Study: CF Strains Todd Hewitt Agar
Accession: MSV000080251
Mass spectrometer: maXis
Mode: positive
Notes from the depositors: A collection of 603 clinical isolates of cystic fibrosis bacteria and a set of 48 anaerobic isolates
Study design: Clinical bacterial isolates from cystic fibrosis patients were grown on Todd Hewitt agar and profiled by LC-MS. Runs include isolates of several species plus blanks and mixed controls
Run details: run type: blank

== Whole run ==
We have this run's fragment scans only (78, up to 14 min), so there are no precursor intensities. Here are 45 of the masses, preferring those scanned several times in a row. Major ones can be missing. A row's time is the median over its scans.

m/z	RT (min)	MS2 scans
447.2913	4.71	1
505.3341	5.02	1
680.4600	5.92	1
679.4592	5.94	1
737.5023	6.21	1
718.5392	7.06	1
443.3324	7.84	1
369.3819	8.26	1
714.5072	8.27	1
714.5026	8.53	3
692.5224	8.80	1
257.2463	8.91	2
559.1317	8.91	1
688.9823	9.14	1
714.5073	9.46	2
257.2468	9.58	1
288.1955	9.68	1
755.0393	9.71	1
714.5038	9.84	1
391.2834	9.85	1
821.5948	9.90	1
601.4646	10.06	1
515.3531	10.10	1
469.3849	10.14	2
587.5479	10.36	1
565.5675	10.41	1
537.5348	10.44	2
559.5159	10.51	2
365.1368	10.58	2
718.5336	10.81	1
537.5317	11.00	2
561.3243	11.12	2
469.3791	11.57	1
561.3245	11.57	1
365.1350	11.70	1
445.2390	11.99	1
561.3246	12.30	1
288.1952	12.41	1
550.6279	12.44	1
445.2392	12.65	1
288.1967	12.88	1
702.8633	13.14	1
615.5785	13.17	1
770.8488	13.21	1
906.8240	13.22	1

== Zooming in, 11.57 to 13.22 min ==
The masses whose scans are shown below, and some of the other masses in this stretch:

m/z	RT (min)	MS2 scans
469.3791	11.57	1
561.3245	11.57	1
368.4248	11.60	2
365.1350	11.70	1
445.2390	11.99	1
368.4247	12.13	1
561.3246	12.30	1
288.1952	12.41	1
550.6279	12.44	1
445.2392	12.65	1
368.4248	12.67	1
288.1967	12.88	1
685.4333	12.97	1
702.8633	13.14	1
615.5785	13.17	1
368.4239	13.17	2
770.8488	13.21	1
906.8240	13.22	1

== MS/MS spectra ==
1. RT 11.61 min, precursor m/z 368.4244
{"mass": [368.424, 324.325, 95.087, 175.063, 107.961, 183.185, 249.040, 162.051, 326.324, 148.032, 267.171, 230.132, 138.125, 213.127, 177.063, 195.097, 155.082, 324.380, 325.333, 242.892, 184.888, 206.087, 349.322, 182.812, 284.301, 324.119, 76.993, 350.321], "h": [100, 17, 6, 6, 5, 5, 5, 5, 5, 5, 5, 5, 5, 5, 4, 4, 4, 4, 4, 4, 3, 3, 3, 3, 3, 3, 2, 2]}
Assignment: The ion is C25H54N+. A better scan would help confirm this.

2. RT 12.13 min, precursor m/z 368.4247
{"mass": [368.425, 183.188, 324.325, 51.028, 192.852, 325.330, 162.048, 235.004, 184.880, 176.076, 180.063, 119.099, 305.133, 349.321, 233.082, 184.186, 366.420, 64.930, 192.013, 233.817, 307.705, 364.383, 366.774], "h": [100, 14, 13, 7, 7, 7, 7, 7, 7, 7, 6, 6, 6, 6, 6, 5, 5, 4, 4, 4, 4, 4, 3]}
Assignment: Ion formula probably C25H54N+. A better scan would help confirm this.

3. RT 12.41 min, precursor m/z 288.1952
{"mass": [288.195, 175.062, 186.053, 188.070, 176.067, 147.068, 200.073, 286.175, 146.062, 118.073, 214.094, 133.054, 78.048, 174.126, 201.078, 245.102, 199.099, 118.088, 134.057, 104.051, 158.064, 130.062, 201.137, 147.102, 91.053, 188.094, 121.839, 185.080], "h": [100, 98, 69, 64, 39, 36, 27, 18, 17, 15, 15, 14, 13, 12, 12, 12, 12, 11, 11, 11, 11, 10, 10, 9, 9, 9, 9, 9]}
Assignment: The ion is C18H26NO2+.

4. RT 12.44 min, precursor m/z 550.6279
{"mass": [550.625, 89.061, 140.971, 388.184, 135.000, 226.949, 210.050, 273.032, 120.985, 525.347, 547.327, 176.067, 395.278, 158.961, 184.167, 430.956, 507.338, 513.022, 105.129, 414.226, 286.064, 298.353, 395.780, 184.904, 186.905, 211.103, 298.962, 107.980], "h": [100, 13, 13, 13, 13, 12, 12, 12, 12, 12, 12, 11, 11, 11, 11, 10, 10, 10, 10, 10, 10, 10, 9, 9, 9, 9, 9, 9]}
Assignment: Ion formula probably C38H80N+. Some main peaks are unassigned, so the spectrum may be mixed.

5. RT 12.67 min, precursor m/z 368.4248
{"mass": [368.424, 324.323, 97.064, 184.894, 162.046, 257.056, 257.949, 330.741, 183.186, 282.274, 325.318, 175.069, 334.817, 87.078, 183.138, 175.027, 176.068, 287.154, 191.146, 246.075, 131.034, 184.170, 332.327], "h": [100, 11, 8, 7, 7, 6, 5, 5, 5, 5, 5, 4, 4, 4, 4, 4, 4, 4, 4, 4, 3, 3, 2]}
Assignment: Ion formula probably C25H54N+. A better scan would help confirm this.

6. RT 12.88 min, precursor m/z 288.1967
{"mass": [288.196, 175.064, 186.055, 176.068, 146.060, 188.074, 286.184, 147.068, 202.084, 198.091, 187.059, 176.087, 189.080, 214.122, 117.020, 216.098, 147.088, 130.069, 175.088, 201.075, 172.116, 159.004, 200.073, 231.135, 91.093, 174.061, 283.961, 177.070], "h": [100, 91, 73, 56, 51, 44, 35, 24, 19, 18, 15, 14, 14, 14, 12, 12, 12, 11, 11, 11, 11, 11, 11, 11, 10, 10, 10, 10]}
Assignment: The ion is C18H26NO2+. Some main peaks are unassigned, so the spectrum may be mixed.

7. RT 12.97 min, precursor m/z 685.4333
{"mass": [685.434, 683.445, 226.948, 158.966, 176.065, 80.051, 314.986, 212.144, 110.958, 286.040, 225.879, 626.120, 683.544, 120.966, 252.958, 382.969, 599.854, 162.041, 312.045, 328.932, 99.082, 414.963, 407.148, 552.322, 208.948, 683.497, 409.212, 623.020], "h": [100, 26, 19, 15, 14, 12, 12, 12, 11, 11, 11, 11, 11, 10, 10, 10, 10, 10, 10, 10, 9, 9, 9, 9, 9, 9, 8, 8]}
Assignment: The ion is C42H63NaO4P+. Another ion of the same compound would help confirm this. Some main peaks are unassigned, so the spectrum may be mixed.

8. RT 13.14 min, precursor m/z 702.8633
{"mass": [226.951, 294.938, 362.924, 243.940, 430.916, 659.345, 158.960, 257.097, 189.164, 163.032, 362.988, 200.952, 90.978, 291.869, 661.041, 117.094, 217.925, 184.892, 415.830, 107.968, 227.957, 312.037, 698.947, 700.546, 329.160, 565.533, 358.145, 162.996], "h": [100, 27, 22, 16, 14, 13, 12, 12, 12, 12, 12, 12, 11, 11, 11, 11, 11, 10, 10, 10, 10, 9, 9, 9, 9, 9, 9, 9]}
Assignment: Likely salt cluster ion. A better scan would help confirm this. Estimated probability 0.76.

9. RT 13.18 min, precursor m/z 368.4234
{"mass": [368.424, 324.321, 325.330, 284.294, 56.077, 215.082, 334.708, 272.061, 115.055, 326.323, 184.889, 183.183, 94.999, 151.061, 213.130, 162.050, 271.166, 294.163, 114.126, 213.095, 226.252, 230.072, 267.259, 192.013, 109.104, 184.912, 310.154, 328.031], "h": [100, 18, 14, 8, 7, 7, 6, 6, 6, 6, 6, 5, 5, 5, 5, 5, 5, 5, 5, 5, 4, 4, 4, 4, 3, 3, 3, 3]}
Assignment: Ion formula probably C25H54N+. A better scan would help confirm this.

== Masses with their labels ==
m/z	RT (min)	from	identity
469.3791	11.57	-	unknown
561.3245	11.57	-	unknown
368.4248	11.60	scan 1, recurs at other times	probably C25H54N+ (perhaps background, or a peak's tail)
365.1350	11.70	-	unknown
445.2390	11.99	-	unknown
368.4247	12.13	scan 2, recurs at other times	tentatively C25H54N+ (perhaps background, or a peak's tail)
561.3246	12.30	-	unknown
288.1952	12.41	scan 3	probably C18H26NO2+
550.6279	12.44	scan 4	tentatively C38H80N+ (the spectrum may be mixed)
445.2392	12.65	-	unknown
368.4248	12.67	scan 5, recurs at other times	tentatively C25H54N+ (perhaps background, or a peak's tail)
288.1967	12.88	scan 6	probably C18H26NO2+ (the spectrum may be mixed)
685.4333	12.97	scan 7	probably C42H63NaO4P+ (the spectrum may be mixed)
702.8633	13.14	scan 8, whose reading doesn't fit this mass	unknown
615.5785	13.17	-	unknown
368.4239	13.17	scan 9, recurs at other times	tentatively C25H54N+ (perhaps background, or a peak's tail)
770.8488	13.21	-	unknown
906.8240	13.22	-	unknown